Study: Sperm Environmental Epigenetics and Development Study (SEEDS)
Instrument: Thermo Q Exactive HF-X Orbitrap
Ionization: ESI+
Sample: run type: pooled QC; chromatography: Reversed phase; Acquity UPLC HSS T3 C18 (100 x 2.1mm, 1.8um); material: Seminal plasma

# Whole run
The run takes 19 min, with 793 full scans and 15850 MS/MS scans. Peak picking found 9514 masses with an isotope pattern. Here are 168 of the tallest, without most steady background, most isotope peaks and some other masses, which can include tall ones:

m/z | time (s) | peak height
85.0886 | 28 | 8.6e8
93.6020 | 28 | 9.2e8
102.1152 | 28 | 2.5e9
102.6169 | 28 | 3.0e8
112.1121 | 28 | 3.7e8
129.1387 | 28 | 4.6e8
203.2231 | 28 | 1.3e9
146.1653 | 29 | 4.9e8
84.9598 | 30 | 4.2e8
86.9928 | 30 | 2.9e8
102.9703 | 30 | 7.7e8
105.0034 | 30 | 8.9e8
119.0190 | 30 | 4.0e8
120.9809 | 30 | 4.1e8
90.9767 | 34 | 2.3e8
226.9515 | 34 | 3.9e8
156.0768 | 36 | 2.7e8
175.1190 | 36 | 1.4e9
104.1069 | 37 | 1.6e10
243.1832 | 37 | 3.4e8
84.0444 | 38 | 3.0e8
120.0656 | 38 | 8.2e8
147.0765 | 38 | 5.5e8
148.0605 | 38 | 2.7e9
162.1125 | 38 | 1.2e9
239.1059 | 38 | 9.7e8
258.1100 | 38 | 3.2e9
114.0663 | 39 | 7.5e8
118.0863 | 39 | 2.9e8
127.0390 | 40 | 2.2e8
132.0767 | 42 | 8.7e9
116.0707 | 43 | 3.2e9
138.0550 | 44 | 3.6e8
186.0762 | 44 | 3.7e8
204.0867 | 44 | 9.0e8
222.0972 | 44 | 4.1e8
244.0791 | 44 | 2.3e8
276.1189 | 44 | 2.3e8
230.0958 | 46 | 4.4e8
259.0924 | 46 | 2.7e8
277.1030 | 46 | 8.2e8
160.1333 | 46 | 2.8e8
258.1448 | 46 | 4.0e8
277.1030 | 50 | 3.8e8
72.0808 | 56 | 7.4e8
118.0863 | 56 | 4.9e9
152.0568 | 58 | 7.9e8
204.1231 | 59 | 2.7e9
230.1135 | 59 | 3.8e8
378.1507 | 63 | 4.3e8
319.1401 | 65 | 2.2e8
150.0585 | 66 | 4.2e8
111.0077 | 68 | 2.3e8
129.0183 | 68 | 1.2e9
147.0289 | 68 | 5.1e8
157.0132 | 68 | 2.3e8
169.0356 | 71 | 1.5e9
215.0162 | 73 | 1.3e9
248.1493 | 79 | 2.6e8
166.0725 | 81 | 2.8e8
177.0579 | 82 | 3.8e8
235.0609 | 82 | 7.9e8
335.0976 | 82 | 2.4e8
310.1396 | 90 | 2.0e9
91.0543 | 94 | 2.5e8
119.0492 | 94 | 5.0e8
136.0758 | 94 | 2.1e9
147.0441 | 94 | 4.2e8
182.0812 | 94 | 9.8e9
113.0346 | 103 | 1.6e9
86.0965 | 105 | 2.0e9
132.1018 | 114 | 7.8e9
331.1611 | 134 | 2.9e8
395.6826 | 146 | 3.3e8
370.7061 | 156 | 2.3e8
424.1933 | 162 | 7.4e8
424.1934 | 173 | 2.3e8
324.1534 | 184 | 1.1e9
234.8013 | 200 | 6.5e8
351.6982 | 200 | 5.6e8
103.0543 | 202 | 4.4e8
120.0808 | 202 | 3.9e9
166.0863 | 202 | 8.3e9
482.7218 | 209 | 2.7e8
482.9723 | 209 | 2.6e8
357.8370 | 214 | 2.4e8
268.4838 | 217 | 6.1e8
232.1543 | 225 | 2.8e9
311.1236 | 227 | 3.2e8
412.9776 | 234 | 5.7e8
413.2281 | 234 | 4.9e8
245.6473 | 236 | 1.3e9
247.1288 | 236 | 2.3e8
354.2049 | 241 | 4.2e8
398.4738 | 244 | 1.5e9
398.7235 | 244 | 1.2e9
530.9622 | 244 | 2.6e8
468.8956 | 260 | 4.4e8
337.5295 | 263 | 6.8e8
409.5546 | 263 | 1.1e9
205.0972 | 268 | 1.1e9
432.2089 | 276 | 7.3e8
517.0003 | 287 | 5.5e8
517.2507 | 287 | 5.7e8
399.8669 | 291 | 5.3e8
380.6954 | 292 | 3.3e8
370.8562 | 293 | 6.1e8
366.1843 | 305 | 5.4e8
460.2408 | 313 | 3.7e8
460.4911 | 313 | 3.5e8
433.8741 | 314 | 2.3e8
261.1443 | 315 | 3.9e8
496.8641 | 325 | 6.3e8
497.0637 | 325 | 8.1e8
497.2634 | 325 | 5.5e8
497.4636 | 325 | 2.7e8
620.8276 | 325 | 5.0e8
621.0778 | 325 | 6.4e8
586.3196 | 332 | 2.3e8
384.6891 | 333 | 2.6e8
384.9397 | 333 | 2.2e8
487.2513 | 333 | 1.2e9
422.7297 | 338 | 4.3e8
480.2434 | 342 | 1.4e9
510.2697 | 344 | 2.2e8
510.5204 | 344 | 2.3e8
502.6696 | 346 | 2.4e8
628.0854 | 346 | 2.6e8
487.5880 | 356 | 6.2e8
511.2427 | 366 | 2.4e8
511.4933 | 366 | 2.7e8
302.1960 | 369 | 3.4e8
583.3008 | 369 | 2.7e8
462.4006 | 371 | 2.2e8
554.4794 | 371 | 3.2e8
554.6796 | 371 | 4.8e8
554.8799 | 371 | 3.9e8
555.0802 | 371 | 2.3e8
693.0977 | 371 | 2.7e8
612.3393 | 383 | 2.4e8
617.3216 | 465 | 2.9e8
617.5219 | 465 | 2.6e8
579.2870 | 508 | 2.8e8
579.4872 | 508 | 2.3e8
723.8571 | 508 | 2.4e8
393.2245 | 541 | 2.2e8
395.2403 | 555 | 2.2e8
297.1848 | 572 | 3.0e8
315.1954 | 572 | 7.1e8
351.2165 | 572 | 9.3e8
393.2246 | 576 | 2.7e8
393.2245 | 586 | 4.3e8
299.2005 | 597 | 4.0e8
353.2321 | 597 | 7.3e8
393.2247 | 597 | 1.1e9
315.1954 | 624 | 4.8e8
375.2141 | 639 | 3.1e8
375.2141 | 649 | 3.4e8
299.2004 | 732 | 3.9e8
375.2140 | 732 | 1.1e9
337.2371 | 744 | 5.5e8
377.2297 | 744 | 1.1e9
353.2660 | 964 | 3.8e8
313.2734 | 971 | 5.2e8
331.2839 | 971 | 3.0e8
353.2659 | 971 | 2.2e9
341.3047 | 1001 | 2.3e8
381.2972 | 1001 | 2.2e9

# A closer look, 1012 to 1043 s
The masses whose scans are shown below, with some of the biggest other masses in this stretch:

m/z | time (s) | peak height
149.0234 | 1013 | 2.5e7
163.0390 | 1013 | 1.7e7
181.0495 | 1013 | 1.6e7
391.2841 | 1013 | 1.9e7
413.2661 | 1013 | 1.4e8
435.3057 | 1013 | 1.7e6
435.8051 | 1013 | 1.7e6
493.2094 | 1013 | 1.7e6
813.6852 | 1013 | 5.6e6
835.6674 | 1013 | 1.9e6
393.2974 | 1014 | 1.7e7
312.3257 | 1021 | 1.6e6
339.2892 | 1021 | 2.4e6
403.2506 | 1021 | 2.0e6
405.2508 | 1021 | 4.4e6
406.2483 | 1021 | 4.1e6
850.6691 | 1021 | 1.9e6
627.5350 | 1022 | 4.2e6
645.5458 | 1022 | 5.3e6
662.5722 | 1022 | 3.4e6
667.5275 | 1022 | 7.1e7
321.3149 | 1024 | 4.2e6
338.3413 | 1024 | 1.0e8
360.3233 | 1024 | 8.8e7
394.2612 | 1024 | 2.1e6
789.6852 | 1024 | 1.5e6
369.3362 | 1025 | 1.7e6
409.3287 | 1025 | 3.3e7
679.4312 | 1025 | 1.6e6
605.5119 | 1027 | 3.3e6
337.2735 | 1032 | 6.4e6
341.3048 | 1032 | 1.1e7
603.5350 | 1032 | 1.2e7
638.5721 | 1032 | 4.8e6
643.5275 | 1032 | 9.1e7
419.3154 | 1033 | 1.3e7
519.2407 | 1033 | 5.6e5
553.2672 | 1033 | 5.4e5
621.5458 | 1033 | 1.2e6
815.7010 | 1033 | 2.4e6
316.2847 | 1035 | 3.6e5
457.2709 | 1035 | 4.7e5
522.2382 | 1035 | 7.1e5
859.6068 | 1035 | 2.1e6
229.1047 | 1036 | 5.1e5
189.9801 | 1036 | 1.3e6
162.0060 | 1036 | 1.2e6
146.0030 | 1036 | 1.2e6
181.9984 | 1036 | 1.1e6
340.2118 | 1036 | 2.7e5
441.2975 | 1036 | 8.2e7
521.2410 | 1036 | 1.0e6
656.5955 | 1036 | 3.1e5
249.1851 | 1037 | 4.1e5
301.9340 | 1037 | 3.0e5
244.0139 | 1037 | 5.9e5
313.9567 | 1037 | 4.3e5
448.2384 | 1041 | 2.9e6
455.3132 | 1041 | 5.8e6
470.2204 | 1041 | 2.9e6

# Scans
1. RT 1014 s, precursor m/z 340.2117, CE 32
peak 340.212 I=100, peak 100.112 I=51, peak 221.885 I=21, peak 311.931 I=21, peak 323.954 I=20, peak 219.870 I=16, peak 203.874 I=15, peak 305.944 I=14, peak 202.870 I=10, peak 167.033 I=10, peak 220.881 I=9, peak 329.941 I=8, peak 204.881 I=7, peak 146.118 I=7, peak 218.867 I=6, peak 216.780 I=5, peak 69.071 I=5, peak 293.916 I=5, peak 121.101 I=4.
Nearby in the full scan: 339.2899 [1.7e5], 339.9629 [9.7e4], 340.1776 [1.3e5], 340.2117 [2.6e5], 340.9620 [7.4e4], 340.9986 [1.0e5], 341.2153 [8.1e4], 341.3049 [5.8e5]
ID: Tentative composition C18H30NO5+.

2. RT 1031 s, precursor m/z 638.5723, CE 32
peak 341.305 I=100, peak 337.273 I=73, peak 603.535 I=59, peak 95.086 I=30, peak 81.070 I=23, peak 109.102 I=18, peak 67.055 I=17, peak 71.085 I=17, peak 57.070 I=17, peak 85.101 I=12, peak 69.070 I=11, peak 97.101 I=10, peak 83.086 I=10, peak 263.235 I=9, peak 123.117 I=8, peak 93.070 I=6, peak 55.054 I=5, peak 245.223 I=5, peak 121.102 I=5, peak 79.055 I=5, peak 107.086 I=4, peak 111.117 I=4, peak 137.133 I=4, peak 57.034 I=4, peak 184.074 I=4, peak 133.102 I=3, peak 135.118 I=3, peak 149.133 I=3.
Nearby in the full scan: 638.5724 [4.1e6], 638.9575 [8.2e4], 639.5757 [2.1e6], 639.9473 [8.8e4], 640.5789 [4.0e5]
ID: diacylglycerol; DG 18:0_18:2; C39H72O5; [M+NH4]+. Chain lengths come from the fragments; sn-positions and double-bond positions are open.
Annotated peaks: 603.535 C39H71O4+ (loss of H2O + NH3); 341.305 C21H41O3+; 337.273 C21H37O3+; 137.133 C10H17+; 123.117 C9H15+; 121.102 C9H13+; 111.117 C8H15+; 109.102 C8H13+; 107.086 C8H11+; 97.101 C7H13+; 95.086 C7H11+; 93.070 C7H9+; 85.101 C6H13+; 83.086 C6H11+; 81.070 C6H9+; 79.055 C6H7+; 71.085 C5H11+; 69.070 C5H9+; 67.055 C5H7+; 57.070 C4H9+; 57.034 C3H5O+; 55.054 C4H7+

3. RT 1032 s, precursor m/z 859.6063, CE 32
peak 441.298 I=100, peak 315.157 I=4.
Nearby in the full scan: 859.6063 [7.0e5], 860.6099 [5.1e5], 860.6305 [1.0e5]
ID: Tentative composition C52H84NaO8+.
Annotated peaks: 441.298 C26H42NaO4+; 315.157 C17H24NaO4+

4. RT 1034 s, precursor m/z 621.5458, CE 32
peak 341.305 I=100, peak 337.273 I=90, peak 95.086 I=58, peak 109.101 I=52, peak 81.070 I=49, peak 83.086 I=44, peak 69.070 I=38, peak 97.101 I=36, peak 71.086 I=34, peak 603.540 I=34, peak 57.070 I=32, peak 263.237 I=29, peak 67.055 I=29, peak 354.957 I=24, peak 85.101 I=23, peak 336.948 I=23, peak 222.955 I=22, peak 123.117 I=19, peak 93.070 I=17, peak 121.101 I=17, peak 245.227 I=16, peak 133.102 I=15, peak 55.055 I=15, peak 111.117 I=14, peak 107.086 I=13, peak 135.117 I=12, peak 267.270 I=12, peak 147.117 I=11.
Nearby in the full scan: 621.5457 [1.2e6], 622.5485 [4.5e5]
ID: Elutes with scan 2, and together they fit one molecule, C39H72O5, as [M+NH4]+ there and [M+H]+ here. So this ion is probably C39H73O5+.
Annotated peaks: 341.305 C21H41O3+; 263.237 C18H31O+; 245.227 C18H29+; 147.117 C11H15+; 135.117 C10H15+; 133.102 C10H13+; 123.117 C9H15+; 121.101 C9H13+; 111.117 C8H15+; 109.101 C8H13+; 107.086 C8H11+; 97.101 C7H13+; 95.086 C7H11+; 93.070 C7H9+; 85.101 C6H13+; 83.086 C6H11+; 81.070 C6H9+; 71.086 C5H11+; 69.070 C5H9+; 67.055 C5H7+; 57.070 C4H9+; 55.055 C4H7+

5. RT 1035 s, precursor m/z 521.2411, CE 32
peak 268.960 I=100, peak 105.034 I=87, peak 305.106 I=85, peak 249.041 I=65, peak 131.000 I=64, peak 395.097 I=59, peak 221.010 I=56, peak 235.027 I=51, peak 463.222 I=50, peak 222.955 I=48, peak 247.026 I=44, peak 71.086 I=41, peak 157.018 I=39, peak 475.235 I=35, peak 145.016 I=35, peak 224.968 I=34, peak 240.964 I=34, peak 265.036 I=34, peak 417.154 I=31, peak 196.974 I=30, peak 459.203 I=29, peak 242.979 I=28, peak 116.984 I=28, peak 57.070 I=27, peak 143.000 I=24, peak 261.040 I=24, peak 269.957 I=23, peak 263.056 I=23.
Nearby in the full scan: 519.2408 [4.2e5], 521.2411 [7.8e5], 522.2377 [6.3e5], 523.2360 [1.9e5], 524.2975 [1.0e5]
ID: Neutral losses: CH2O2 to 475.235. Fragments with one fitting formula: 71.086 C5H11+, 57.070 C4H9+. No confident formula. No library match.

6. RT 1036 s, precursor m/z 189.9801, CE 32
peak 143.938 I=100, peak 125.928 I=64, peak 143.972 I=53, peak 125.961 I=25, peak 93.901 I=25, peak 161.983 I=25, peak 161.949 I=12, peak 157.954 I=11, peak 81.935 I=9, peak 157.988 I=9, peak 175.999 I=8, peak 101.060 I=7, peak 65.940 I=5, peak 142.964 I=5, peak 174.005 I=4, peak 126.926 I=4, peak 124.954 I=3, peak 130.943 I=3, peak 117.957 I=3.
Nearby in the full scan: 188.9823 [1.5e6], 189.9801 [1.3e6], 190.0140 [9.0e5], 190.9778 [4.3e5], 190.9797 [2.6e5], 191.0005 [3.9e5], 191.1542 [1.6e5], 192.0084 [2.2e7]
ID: Likely inorganic or metal-containing ion.

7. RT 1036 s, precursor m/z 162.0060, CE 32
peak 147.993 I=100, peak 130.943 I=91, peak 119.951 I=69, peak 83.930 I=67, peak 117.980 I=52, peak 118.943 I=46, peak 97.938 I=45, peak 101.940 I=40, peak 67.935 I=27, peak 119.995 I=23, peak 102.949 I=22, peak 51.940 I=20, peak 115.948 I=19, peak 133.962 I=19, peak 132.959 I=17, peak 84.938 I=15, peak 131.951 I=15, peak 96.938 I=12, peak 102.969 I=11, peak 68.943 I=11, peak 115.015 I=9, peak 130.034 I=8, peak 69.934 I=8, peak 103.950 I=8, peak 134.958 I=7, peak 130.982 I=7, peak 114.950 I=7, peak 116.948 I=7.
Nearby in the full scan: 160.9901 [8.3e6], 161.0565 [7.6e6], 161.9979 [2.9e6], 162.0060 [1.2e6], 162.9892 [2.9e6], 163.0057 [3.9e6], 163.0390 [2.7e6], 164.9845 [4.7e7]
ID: Likely inorganic or metal-containing ion. The spectrum may be mixed.

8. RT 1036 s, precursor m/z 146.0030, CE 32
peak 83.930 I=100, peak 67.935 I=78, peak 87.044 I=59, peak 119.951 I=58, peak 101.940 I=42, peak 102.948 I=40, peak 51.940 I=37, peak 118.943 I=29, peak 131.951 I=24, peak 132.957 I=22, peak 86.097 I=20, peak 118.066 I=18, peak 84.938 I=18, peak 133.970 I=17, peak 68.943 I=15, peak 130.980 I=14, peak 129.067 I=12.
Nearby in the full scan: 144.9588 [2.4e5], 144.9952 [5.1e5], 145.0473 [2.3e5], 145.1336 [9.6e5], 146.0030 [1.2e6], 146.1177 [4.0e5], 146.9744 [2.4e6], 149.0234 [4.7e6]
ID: Likely inorganic or metal-containing ion.

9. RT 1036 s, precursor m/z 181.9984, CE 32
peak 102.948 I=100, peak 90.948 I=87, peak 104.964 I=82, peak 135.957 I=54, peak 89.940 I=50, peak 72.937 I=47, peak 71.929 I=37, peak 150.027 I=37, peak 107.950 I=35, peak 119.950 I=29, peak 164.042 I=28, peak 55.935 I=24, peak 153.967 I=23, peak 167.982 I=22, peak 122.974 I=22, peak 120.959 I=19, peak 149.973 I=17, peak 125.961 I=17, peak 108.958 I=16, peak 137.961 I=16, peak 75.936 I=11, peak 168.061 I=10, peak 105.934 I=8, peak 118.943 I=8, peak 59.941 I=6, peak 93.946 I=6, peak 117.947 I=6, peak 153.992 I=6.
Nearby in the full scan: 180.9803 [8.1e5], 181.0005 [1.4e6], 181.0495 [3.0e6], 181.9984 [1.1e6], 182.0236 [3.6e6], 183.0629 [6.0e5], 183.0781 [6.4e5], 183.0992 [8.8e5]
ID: Likely inorganic or metal-containing ion. The spectrum may be mixed.

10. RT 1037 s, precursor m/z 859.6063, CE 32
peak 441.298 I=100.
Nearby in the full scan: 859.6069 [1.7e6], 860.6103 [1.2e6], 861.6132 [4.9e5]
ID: The ion is C52H84NaO8+.
Annotated peaks: 441.298 C26H42NaO4+

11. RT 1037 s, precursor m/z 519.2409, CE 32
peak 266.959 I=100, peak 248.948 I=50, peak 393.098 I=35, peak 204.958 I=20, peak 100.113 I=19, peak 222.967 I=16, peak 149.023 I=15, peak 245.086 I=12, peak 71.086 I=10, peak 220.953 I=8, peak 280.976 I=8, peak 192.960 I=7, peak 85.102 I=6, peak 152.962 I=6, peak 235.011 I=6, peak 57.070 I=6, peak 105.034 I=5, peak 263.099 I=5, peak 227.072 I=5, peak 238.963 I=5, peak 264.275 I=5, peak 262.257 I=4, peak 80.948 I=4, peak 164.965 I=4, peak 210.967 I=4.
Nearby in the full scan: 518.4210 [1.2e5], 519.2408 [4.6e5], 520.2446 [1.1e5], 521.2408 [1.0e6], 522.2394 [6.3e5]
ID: Fragments with one fitting formula: 100.113 C6H14N+, 71.086 C5H11+, 57.070 C4H9+. No confident formula. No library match.

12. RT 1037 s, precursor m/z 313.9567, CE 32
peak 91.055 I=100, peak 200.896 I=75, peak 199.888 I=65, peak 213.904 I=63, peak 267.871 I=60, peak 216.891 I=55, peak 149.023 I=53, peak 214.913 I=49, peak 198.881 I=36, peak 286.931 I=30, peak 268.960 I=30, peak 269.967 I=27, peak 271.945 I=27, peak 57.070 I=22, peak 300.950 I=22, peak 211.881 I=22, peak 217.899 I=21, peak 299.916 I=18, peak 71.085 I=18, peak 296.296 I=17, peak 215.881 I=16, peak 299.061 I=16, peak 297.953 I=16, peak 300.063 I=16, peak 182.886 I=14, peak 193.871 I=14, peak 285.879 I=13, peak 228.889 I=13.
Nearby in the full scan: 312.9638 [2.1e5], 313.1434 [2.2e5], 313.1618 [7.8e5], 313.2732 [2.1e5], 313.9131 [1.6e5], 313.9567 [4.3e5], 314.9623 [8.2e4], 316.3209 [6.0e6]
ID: Likely inorganic or metal-containing ion.

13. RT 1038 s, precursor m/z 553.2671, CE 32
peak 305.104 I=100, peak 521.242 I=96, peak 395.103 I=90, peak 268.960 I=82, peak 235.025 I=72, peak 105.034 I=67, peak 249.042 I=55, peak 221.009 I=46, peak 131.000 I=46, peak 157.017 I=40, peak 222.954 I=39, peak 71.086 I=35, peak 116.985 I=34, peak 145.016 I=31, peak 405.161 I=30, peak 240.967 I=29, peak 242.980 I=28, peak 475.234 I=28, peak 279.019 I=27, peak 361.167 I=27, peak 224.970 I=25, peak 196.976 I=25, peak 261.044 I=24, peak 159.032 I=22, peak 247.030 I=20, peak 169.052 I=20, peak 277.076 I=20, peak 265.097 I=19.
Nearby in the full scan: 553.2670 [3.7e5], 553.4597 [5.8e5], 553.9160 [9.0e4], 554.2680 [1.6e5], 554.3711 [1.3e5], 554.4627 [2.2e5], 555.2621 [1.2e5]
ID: Neutral losses: CH4O to 521.242. Fragments with one fitting formula: 71.086 C5H11+. No confident formula. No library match. The spectrum may be mixed.

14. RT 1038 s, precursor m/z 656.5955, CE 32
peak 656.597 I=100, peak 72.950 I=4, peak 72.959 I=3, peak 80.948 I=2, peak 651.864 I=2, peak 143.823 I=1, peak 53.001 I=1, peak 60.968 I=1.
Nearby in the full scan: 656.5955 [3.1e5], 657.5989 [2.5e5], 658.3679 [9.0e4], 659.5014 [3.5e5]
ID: Likely inorganic or metal-containing ion.

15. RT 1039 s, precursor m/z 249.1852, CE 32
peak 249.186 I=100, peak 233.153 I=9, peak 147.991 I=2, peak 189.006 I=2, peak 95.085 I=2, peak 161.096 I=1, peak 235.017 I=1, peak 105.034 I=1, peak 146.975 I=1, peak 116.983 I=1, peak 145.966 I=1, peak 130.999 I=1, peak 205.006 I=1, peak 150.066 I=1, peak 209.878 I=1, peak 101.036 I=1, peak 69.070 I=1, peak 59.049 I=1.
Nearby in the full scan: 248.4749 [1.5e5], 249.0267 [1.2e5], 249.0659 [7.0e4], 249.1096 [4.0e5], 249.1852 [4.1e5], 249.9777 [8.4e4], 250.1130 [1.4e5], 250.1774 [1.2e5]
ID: The ion is C16H25O2+. A better scan would help confirm this. The spectrum may be mixed.
Annotated peaks: 249.186 C16H25O2+ precursor; 233.153 C15H21O2+ (loss of CH4); 161.096 C11H13O+ (loss of C5H12O); 105.034 C7H5O+; 95.085 C7H11+; 69.070 C5H9+; 59.049 C3H7O+

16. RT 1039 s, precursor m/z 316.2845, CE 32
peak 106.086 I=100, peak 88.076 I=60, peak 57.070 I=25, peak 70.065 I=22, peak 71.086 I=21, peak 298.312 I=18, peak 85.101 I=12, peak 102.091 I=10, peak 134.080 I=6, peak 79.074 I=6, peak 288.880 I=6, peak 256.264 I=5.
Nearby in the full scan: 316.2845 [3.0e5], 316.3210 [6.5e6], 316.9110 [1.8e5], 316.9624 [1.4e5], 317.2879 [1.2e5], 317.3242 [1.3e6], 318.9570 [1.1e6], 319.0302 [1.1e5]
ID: Ion C18H38NO3+, likely [M+H]+ of C18H37NO3; structure open. The spectrum may be mixed.
Annotated peaks: 256.264 C16H34NO+ (loss of C2H4O2); 134.080 C5H12NO3+; 106.086 C4H12NO2+; 102.091 C5H12NO+; 88.076 C4H10NO+; 85.101 C6H13+; 71.086 C5H11+; 70.065 C4H8N+; 57.070 C4H9+
Candidates for C18H37NO3 [M+H]+, with the chance of each: 0.25 N,N-bis(2-hydroxyethyl)tetradecanamide, CCCCCCCCCCCCCC(=O)N(CCO)CCO; 0.75 something else

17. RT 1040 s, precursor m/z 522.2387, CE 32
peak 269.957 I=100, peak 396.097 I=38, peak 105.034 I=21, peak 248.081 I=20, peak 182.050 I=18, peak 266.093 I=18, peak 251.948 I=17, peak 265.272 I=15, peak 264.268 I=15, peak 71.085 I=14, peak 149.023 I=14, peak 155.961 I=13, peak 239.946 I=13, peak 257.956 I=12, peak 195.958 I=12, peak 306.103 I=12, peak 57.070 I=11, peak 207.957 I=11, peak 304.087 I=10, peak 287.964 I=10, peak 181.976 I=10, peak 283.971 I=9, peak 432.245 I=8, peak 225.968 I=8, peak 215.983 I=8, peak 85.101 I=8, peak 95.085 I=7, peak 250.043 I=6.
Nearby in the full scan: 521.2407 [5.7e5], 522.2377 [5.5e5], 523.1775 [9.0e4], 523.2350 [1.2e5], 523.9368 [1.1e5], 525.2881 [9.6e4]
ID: Fragments with one fitting formula: 95.085 C7H11+, 85.101 C6H13+, 71.085 C5H11+, 57.070 C4H9+. No confident formula. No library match.

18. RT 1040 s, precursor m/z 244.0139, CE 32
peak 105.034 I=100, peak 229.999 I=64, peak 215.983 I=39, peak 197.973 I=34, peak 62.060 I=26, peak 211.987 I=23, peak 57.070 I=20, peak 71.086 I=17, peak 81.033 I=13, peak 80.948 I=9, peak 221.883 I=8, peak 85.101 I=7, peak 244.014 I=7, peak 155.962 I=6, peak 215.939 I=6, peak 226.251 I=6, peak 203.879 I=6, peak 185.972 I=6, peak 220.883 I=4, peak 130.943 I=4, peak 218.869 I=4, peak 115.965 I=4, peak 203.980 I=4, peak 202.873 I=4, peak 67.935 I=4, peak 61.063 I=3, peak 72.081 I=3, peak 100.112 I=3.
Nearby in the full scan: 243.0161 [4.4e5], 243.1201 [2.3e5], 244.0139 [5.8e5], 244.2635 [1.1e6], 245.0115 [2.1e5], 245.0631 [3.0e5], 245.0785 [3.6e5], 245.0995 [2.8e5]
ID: Neutral losses: C2H4 to 215.983, C2H6O to 197.973. Fragments with one fitting formula: 62.060 C2H8NO+. No confident formula. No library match. The spectrum may be mixed.

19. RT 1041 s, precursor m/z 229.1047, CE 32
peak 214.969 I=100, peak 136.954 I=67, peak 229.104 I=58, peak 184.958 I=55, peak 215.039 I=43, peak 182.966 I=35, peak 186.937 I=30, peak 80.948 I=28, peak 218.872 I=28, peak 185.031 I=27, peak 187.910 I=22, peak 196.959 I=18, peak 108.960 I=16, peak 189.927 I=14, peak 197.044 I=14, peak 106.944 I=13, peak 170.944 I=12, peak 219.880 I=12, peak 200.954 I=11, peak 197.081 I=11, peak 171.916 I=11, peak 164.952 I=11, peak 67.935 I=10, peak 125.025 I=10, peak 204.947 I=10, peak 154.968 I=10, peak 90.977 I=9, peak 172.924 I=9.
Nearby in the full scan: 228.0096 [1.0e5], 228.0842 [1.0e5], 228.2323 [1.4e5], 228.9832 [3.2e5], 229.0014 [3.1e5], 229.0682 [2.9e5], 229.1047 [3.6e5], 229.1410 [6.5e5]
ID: Likely inorganic or metal-containing ion. The spectrum may be mixed.

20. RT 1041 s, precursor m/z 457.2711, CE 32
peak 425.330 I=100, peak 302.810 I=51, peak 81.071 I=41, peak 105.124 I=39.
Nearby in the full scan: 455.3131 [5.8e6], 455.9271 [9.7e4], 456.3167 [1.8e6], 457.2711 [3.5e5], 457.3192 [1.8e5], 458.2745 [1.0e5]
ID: The ion is C26H42KO4+. Another ion of the same compound would help confirm this.

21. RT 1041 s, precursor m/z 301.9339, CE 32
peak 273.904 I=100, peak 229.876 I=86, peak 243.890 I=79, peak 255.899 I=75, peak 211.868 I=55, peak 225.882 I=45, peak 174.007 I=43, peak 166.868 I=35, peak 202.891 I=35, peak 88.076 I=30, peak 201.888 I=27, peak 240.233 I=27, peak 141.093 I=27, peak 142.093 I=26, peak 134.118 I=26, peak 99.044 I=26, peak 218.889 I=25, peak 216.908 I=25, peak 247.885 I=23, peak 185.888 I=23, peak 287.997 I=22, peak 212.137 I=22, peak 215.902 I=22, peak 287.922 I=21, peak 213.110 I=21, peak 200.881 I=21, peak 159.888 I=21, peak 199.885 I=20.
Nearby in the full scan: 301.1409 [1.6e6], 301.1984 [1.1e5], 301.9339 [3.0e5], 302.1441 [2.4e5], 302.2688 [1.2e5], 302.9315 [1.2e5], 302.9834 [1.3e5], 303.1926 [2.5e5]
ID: Likely inorganic or metal-containing ion. The spectrum may be mixed.

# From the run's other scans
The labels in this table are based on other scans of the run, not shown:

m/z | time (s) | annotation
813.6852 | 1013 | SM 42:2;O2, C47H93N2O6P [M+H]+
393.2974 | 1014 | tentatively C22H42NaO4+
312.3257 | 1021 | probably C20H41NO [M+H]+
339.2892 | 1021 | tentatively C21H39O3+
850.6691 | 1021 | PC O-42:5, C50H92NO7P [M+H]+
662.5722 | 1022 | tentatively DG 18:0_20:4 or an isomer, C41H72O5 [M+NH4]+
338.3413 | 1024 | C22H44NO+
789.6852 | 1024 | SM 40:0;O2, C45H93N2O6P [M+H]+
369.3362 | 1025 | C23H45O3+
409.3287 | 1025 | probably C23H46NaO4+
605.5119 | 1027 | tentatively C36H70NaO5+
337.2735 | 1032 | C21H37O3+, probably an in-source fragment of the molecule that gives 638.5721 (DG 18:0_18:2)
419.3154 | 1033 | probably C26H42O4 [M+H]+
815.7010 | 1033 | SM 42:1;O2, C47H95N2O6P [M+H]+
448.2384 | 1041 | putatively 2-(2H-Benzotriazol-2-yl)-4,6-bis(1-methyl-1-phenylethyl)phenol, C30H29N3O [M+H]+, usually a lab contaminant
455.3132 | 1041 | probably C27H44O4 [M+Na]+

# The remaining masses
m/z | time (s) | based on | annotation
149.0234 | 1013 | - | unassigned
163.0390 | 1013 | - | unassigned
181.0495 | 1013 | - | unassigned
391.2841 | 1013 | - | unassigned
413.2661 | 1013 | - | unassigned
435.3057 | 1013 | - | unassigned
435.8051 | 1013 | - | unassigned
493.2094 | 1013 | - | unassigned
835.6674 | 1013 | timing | probably [M+Na]+ of the molecule that gives 813.6852 (SM 42:2;O2)
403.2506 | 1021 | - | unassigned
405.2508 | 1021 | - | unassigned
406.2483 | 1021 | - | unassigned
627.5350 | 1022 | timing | probably [M+H-H2O]+ of the molecule that gives 662.5722 (tentatively DG 18:0_20:4 or an isomer)
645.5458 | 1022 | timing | probably [M+H]+ of the molecule that gives 662.5722 (tentatively DG 18:0_20:4 or an isomer)
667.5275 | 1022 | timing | probably [M+Na]+ of the molecule that gives 662.5722 (tentatively DG 18:0_20:4 or an isomer)
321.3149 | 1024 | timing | probably [M+H-NH3]+ of the molecule that gives 338.3413 (C22H43NO)
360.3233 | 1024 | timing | probably [M+Na]+ of the molecule that gives 338.3413 (C22H43NO)
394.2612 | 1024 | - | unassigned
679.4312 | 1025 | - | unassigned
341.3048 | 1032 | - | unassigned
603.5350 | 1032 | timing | probably [M+H-H2O]+ of the molecule that gives 638.5721 (DG 18:0_18:2)
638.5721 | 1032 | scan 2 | DG 18:0_18:2, C39H72O5 [M+NH4]+
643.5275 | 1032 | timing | probably [M+Na]+ of the molecule that gives 638.5721 (DG 18:0_18:2)
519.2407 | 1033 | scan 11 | unassigned
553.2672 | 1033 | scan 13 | unassigned
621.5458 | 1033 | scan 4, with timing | probably [M+H]+ of the molecule that gives 638.5721 (DG 18:0_18:2)
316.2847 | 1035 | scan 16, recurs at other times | probably C18H37NO3 [M+H]+ (the spectrum may be mixed) (perhaps background, or a peak's tail)
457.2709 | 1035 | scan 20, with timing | probably [M+K]+ of the molecule that gives 419.3154 (C26H42O4)
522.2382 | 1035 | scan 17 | unassigned
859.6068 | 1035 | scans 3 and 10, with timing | probably [2M+Na]+ of the molecule that gives 419.3154 (C26H42O4)
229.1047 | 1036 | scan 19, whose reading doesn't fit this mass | unassigned
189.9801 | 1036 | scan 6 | probably an inorganic or metal-containing ion
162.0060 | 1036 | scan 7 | probably an inorganic or metal-containing ion
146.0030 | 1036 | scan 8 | probably an inorganic or metal-containing ion
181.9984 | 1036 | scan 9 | probably an inorganic or metal-containing ion
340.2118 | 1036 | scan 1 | tentatively C18H30NO5+
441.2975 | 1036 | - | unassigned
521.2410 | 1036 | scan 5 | unassigned
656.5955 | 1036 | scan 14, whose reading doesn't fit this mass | unassigned
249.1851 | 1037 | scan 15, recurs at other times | probably C16H25O2+ (the spectrum may be mixed) (perhaps background, or a peak's tail)
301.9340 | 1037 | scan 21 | probably an inorganic or metal-containing ion
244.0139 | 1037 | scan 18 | unassigned
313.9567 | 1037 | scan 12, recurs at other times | probably an inorganic or metal-containing ion (perhaps background, or a peak's tail)
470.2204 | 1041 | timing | probably [M+Na]+ of the molecule that gives 448.2384 (C30H29N3O), usually a lab contaminant

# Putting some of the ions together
- At 1013 s, 2 masses probably come from one molecule, SM 42:2;O2 (C47H93N2O6P): 813.6852 [M+H]+ and 835.6674 [M+Na]+.
- At 1022 s, 4 masses probably come from one molecule, tentatively DG 18:0_20:4 or an isomer (C41H72O5): 662.5722 [M+NH4]+, 645.5458 [M+H]+, 667.5275 [M+Na]+ and 627.5350 [M+H-H2O]+.
- At 1024 s, 3 masses probably come from one molecule, C22H43NO: 338.3413 [M+H]+, 360.3233 [M+Na]+ and 321.3149 [M+H-NH3]+.
- At 1032 s, 5 masses probably come from one molecule, DG 18:0_18:2 (C39H72O5): 638.5721 [M+NH4]+, 621.5458 [M+H]+, 643.5275 [M+Na]+, 603.5350 [M+H-H2O]+ and 337.2735 fragment.
- At 1033 s, 3 masses probably come from one molecule, C26H42O4: 419.3154 [M+H]+, 457.2709 [M+K]+ and 859.6068 [2M+Na]+.
- At 1041 s, 2 masses probably come from one molecule, putatively 2-(2H-Benzotriazol-2-yl)-4,6-bis(1-methyl-1-phenylethyl)phenol (C30H29N3O), usually a lab contaminant: 448.2384 [M+H]+ and 470.2204 [M+Na]+.